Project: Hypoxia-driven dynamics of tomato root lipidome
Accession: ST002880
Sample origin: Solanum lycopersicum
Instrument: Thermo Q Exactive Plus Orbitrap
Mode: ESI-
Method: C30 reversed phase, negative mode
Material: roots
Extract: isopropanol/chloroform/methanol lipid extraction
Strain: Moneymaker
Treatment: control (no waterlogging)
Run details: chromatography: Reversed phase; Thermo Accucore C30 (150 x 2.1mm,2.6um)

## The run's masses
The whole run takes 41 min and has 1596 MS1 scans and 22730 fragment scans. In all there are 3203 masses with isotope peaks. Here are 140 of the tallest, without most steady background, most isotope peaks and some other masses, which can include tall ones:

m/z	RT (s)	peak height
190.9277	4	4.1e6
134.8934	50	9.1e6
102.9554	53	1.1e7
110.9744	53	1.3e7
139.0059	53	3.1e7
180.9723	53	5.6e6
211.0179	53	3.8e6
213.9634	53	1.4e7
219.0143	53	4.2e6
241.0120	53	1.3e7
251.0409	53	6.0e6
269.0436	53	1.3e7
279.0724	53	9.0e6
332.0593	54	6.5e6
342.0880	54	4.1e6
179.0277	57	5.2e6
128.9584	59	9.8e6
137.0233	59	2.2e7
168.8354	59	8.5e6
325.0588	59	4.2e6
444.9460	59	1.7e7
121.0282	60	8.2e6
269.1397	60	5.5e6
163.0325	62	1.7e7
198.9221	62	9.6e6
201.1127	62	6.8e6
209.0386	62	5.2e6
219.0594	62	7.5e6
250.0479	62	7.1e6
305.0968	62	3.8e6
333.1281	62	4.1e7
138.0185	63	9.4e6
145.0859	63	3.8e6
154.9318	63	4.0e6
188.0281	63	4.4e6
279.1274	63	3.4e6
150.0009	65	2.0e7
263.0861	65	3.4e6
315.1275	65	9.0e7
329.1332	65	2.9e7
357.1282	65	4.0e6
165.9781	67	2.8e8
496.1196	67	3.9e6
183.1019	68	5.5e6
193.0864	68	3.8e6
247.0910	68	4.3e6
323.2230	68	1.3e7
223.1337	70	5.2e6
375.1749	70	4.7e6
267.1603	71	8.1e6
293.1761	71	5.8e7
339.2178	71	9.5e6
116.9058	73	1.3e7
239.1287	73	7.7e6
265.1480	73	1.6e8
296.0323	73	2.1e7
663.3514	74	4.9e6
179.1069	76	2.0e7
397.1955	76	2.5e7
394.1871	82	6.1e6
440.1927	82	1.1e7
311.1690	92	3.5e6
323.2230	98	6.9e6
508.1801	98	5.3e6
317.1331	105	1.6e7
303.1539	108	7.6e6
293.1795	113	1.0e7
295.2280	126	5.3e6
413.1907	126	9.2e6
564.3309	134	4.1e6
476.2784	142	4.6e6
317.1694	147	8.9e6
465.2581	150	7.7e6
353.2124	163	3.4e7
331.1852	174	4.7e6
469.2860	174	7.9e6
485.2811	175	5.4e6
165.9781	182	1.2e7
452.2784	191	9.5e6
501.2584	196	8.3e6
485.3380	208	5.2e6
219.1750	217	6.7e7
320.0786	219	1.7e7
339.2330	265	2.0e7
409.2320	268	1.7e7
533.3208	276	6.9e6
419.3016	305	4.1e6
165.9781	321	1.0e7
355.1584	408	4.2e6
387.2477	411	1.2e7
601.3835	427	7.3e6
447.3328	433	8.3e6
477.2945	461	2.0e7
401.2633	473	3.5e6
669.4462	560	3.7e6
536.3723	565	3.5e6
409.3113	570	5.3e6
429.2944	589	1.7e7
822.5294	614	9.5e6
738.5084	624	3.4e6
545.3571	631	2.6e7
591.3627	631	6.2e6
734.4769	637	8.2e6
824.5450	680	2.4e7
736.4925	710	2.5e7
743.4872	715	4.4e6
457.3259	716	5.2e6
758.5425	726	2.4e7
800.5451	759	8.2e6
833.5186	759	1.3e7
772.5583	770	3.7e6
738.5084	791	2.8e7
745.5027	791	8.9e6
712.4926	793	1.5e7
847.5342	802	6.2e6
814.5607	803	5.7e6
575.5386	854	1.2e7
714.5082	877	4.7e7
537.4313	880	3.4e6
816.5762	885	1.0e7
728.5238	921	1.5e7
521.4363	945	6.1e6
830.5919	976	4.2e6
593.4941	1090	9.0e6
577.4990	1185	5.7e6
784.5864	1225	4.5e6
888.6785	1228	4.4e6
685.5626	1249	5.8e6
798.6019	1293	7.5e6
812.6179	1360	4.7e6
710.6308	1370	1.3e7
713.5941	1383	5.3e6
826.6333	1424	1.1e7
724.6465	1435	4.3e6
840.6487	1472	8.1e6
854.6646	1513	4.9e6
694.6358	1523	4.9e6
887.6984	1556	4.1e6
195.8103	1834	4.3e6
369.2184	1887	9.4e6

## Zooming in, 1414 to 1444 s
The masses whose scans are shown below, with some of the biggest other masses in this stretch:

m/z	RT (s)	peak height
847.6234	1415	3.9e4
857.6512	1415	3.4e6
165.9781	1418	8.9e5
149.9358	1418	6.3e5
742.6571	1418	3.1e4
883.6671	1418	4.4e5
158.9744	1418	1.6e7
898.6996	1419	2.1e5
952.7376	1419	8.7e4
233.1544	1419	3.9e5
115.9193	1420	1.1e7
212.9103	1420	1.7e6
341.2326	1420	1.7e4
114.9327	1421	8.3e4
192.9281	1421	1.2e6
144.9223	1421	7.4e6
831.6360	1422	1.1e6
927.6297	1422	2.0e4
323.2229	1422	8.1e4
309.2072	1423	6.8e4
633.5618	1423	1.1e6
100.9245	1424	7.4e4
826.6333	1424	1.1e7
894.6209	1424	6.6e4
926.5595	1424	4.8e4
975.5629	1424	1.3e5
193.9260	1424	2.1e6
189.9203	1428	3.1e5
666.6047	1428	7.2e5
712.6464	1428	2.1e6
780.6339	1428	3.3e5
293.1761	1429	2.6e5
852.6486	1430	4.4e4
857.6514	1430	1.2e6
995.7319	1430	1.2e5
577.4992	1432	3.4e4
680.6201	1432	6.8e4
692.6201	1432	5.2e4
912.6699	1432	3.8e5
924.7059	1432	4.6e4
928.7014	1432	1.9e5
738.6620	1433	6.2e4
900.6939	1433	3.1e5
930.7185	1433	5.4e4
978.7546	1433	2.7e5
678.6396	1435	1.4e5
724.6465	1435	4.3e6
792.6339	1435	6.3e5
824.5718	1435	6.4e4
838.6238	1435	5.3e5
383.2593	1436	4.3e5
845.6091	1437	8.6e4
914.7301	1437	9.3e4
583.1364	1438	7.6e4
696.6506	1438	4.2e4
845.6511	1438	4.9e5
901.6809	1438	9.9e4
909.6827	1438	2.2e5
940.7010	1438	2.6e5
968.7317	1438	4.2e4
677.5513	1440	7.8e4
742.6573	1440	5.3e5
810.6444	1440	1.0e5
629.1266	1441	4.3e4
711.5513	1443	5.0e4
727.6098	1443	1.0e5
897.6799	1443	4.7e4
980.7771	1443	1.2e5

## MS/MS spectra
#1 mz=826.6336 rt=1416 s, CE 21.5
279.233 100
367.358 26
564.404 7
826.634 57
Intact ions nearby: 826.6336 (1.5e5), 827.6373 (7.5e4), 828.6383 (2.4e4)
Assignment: Assigned ions: 564.404 C29H59NO7P-, 367.358 C24H47O2-, 279.233 C18H31O2-. [M-H]- of PE 18:2_24:0, C47H90NO8P (rule-based lipid annotation).

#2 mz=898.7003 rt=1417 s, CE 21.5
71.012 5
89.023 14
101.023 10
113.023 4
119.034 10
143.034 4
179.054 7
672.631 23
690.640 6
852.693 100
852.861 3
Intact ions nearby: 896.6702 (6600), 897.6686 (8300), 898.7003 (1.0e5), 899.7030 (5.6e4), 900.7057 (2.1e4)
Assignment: Assigned ions: 852.693 C50H94NO9-, 690.640 C44H84NO4-, 672.631 C44H82NO3-. The ion is C51H96NO11-.

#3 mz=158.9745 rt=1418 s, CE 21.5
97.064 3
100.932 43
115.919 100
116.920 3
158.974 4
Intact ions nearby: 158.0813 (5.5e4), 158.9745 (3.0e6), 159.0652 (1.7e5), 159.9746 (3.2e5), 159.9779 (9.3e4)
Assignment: Likely inorganic or metal-containing ion.

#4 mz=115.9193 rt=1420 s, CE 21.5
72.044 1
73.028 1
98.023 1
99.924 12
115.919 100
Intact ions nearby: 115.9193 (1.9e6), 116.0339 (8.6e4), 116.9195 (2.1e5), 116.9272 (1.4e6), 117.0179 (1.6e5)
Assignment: Likely inorganic or metal-containing ion.

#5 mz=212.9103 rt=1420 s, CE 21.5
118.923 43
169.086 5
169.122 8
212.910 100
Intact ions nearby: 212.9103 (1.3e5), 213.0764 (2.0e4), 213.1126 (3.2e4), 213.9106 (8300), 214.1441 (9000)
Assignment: Likely inorganic or metal-containing ion. A better scan would help confirm this.

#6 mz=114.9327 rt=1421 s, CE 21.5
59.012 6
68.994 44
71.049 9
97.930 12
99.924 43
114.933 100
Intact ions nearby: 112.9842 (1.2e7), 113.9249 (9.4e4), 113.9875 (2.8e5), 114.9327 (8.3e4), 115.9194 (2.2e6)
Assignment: Likely inorganic or metal-containing ion. A better scan would help confirm this. The spectrum may be mixed.

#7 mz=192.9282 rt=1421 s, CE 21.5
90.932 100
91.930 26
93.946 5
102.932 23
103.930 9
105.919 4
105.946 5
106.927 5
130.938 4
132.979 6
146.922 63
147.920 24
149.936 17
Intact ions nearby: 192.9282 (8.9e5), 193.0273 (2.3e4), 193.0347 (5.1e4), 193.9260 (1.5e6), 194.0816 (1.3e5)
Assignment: Likely inorganic or metal-containing ion.

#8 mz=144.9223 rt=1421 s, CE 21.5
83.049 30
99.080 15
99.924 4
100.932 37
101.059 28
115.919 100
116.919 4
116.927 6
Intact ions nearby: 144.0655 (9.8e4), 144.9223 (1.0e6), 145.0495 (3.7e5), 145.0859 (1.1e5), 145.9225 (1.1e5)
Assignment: Likely inorganic or metal-containing ion.

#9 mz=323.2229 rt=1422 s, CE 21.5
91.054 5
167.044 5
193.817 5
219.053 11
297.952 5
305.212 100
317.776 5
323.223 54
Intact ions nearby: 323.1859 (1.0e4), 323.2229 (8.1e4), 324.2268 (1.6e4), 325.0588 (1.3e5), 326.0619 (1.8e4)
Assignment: The ion is C19H31O4-.

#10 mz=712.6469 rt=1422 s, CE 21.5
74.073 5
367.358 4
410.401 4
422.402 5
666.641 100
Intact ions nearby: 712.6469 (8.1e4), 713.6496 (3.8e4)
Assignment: Assigned product ions: 666.641 C42H84NO4-, 410.401 C26H52NO2-. The ion is C43H86NO6-. Class: Sphingolipids.

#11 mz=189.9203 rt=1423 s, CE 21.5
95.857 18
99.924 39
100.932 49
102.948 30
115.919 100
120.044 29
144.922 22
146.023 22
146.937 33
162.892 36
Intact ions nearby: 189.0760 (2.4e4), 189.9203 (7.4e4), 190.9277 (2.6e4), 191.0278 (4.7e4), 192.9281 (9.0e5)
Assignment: Likely inorganic or metal-containing ion.

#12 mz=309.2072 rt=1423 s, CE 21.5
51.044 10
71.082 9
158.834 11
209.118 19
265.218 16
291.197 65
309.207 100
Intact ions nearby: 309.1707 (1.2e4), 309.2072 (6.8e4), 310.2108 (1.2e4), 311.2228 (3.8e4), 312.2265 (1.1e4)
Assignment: Assigned ions: 291.197 C18H27O3-, 265.218 C17H29O2-, 209.118 C12H17O3-. The ion is C18H29O4-.

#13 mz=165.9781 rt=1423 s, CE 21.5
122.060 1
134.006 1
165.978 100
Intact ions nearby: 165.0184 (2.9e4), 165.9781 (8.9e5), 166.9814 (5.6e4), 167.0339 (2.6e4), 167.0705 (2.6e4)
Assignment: Likely inorganic or metal-containing ion. A better scan would help confirm this.

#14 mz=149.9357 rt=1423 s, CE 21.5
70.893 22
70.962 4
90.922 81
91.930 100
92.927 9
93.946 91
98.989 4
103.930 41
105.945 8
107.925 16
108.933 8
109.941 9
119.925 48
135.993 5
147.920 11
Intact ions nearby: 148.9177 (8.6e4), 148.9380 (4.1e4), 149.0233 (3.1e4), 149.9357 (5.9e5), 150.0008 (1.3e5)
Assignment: Likely inorganic or metal-containing ion.

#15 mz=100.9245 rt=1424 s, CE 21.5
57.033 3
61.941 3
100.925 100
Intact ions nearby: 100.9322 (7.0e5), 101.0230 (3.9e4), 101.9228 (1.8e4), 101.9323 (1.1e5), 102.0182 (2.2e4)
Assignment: Likely inorganic or metal-containing ion. A better scan would help confirm this. The spectrum may be mixed.

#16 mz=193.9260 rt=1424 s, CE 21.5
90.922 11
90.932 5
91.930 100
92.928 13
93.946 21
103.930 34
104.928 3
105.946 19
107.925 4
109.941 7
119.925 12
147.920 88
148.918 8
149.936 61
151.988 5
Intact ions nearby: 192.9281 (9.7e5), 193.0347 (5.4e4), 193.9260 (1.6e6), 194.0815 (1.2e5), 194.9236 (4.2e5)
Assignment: Likely inorganic or metal-containing ion.

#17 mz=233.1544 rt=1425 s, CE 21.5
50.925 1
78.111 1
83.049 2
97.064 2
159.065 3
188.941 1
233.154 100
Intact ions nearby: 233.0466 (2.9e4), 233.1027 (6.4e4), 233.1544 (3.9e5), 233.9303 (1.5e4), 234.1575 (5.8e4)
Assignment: Likely inorganic or metal-containing ion. A better scan would help confirm this.

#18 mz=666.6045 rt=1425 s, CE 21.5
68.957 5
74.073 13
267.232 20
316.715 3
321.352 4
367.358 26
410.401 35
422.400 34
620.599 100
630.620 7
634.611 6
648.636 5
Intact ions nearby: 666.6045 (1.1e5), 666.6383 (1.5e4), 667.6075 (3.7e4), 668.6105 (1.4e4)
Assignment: Peaks explained: 620.599 C40H78NO3-, 422.400 C27H52NO2-, 410.401 C26H52NO2-, 367.358 C24H47O2-. The ion is C41H80NO5-.

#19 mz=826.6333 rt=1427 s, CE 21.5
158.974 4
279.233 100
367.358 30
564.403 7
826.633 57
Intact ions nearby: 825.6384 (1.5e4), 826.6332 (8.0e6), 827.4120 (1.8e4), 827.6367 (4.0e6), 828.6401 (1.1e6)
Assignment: Peaks explained: 564.403 C29H59NO7P-, 367.358 C24H47O2-, 279.233 C18H31O2-. [M-H]- of PE 18:2_24:0, C47H90NO8P (rule-based lipid annotation).

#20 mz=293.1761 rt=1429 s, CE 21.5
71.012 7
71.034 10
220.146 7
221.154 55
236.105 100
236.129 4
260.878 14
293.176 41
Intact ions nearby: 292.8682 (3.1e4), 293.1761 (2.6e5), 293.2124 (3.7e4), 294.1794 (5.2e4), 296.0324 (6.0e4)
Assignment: Likely formula C17H26O4 ([M-H]-, ion C17H25O4-).
Structure candidates for C17H26O4 [M-H]-, most likely first: 0.37 CC(C)(C)C1=CC(O)(CCC(=O)O)C=C(C(C)(C)C)C1=O; 0.04 CCOC(=O)C1=CC(O)(C(C)(C)C)C(=O)C(C(C)(C)C)=C1; 0.04 (3,5-ditert-butyl-4-hydroxyphenyl) 3-hydroxypropanoate, CC(C)(C)c1cc(OC(=O)CCO)cc(C(C)(C)C)c1O; 0.55 none of these

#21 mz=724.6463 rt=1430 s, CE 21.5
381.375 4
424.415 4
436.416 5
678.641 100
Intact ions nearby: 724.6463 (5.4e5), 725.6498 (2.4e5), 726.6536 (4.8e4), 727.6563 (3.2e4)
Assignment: Assigned product ions: 678.641 C43H84NO4-, 436.416 C28H54NO2-. The ion is C44H86NO6-. Class: Sphingolipids.

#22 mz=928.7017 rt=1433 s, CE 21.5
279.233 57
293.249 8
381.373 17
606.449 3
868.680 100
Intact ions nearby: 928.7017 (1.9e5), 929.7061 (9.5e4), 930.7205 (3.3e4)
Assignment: Peaks explained: 868.680 C50H95NO8P-, 381.373 C25H49O2-, 279.233 C18H31O2-. Lipid: PC 18:2_25:0 (C51H98NO8P, [M+HCOO]-).

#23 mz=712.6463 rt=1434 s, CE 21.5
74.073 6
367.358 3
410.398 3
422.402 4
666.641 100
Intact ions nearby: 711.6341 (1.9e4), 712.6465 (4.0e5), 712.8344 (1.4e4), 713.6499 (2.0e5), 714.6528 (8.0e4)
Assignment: The ion is C43H86NO6-.

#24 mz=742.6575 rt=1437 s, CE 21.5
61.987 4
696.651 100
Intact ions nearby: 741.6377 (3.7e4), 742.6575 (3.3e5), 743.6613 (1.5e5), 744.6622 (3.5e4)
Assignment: The ion is C44H88NO7-.

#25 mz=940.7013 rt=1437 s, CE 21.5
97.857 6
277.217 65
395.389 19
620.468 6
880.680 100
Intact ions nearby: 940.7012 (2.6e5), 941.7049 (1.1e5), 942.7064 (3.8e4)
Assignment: Peaks explained: 880.680 C51H95NO8P-, 277.217 C18H29O2-. phosphatidylcholine; PC 18:3_26:0; C52H98NO8P; [M+HCOO]-. Double-bond positions are not determined.

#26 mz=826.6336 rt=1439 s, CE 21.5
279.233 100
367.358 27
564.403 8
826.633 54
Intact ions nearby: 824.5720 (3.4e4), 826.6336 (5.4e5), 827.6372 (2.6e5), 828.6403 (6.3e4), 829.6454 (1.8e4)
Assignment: Fragment formulas: 564.403 C29H59NO7P-, 367.358 C24H47O2-, 279.233 C18H31O2-. phosphatidylethanolamine; PE 18:2_24:0; C47H90NO8P; [M-H]-.

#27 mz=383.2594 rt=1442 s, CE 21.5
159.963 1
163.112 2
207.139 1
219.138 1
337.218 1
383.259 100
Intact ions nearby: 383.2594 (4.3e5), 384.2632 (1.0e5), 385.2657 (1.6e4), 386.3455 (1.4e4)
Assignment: Fragments: 337.218 C23H29O2-, 207.139 C13H19O2-, 163.112 C11H15O-. The ion is C25H35O3-.

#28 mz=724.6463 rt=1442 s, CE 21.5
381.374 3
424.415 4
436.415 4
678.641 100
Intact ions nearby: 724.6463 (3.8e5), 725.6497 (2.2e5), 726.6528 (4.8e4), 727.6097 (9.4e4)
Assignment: Fragments: 678.641 C43H84NO4-, 424.415 C27H54NO2-. The ion is C44H86NO6-.

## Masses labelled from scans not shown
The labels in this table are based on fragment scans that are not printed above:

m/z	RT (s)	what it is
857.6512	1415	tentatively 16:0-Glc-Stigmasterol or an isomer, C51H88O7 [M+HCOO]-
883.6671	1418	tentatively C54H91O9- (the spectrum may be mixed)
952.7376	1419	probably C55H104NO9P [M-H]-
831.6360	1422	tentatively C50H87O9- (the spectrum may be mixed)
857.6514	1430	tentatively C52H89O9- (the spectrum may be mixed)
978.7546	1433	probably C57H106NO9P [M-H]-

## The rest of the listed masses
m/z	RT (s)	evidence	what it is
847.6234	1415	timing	probably [M+Cl]- of the molecule that gives 857.6512 (tentatively 16:0-Glc-Stigmasterol or an isomer)
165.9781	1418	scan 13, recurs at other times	probably an inorganic or metal-containing ion (perhaps background, or a peak's tail)
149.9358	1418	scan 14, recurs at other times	probably an inorganic or metal-containing ion (perhaps background, or a peak's tail)
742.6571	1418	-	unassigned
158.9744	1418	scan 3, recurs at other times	probably an inorganic or metal-containing ion (perhaps background, or a peak's tail)
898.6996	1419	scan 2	C51H96NO11-
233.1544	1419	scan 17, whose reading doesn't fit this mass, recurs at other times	unassigned (perhaps background, or a peak's tail)
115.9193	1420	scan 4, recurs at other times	probably an inorganic or metal-containing ion (perhaps background, or a peak's tail)
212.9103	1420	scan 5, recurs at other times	probably an inorganic or metal-containing ion (perhaps background, or a peak's tail)
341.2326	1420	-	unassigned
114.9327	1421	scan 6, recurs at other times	probably an inorganic or metal-containing ion (perhaps background, or a peak's tail)
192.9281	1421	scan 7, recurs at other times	probably an inorganic or metal-containing ion (perhaps background, or a peak's tail)
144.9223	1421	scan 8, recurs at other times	probably an inorganic or metal-containing ion (perhaps background, or a peak's tail)
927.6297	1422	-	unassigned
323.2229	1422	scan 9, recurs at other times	C19H31O4- (perhaps background, or a peak's tail)
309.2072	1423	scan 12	C18H29O4-
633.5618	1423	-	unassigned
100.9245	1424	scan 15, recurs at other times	probably an inorganic or metal-containing ion (perhaps background, or a peak's tail)
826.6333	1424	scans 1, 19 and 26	PE 18:2_24:0, C47H90NO8P [M-H]-
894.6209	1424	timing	probably [M-H+HCOONa]- of the molecule that gives 826.6333 (PE 18:2_24:0)
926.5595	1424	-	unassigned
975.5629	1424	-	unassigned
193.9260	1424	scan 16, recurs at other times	probably an inorganic or metal-containing ion (perhaps background, or a peak's tail)
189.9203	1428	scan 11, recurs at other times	probably an inorganic or metal-containing ion (perhaps background, or a peak's tail)
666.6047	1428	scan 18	C41H80NO5-
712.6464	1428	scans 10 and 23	C43H86NO6-
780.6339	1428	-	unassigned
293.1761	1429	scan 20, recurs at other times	probably C17H26O4 [M-H]- (perhaps background, or a peak's tail)
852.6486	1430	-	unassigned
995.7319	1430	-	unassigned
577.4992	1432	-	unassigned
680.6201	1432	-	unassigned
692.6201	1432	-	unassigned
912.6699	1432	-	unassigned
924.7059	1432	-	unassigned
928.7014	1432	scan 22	PC 18:2_25:0, C51H98NO8P [M+HCOO]-
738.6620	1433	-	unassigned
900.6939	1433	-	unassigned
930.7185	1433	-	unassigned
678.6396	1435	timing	probably [M-H]- of the molecule that gives 724.6465 (C43H85NO4)
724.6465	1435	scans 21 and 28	C44H86NO6-, which with 678.6396 and 792.6339 fits [M+HCOO]- of C43H85NO4
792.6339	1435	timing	probably [M+HCOO+HCOONa]- of the molecule that gives 724.6465 (C43H85NO4)
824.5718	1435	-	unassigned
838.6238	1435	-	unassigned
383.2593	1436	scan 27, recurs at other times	C25H35O3- (perhaps background, or a peak's tail)
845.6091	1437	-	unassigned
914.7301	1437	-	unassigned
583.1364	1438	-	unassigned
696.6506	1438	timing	probably [M-H]- of the molecule that gives 742.6573 (C43H87NO5)
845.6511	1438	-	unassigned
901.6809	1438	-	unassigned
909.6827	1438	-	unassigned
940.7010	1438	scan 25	PC 18:3_26:0, C52H98NO8P [M+HCOO]-
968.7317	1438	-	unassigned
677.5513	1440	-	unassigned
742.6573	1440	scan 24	C44H88NO7-, which with 696.6506 and 810.6444 fits [M+HCOO]- of C43H87NO5
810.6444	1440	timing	probably [M+HCOO+HCOONa]- of the molecule that gives 742.6573 (C43H87NO5)
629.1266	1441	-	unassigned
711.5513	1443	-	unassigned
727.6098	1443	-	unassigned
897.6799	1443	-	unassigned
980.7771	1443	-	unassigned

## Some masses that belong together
- At 1415 s, 2 masses probably come from one molecule, tentatively 16:0-Glc-Stigmasterol or an isomer (C51H88O7): 857.6512 [M+HCOO]- and 847.6234 [M+Cl]-.
- At 1424 s, 2 masses probably come from one molecule, PE 18:2_24:0 (C47H90NO8P): 826.6333 [M-H]- and 894.6209 [M-H+HCOONa]-.
- At 1435 s, 3 masses probably come from one molecule, C43H85NO4: 724.6465 [M+HCOO]-, 678.6396 [M-H]- and 792.6339 [M+HCOO+HCOONa]-.
- At 1440 s, 3 masses probably come from one molecule, C43H87NO5: 742.6573 [M+HCOO]-, 696.6506 [M-H]- and 810.6444 [M+HCOO+HCOONa]-.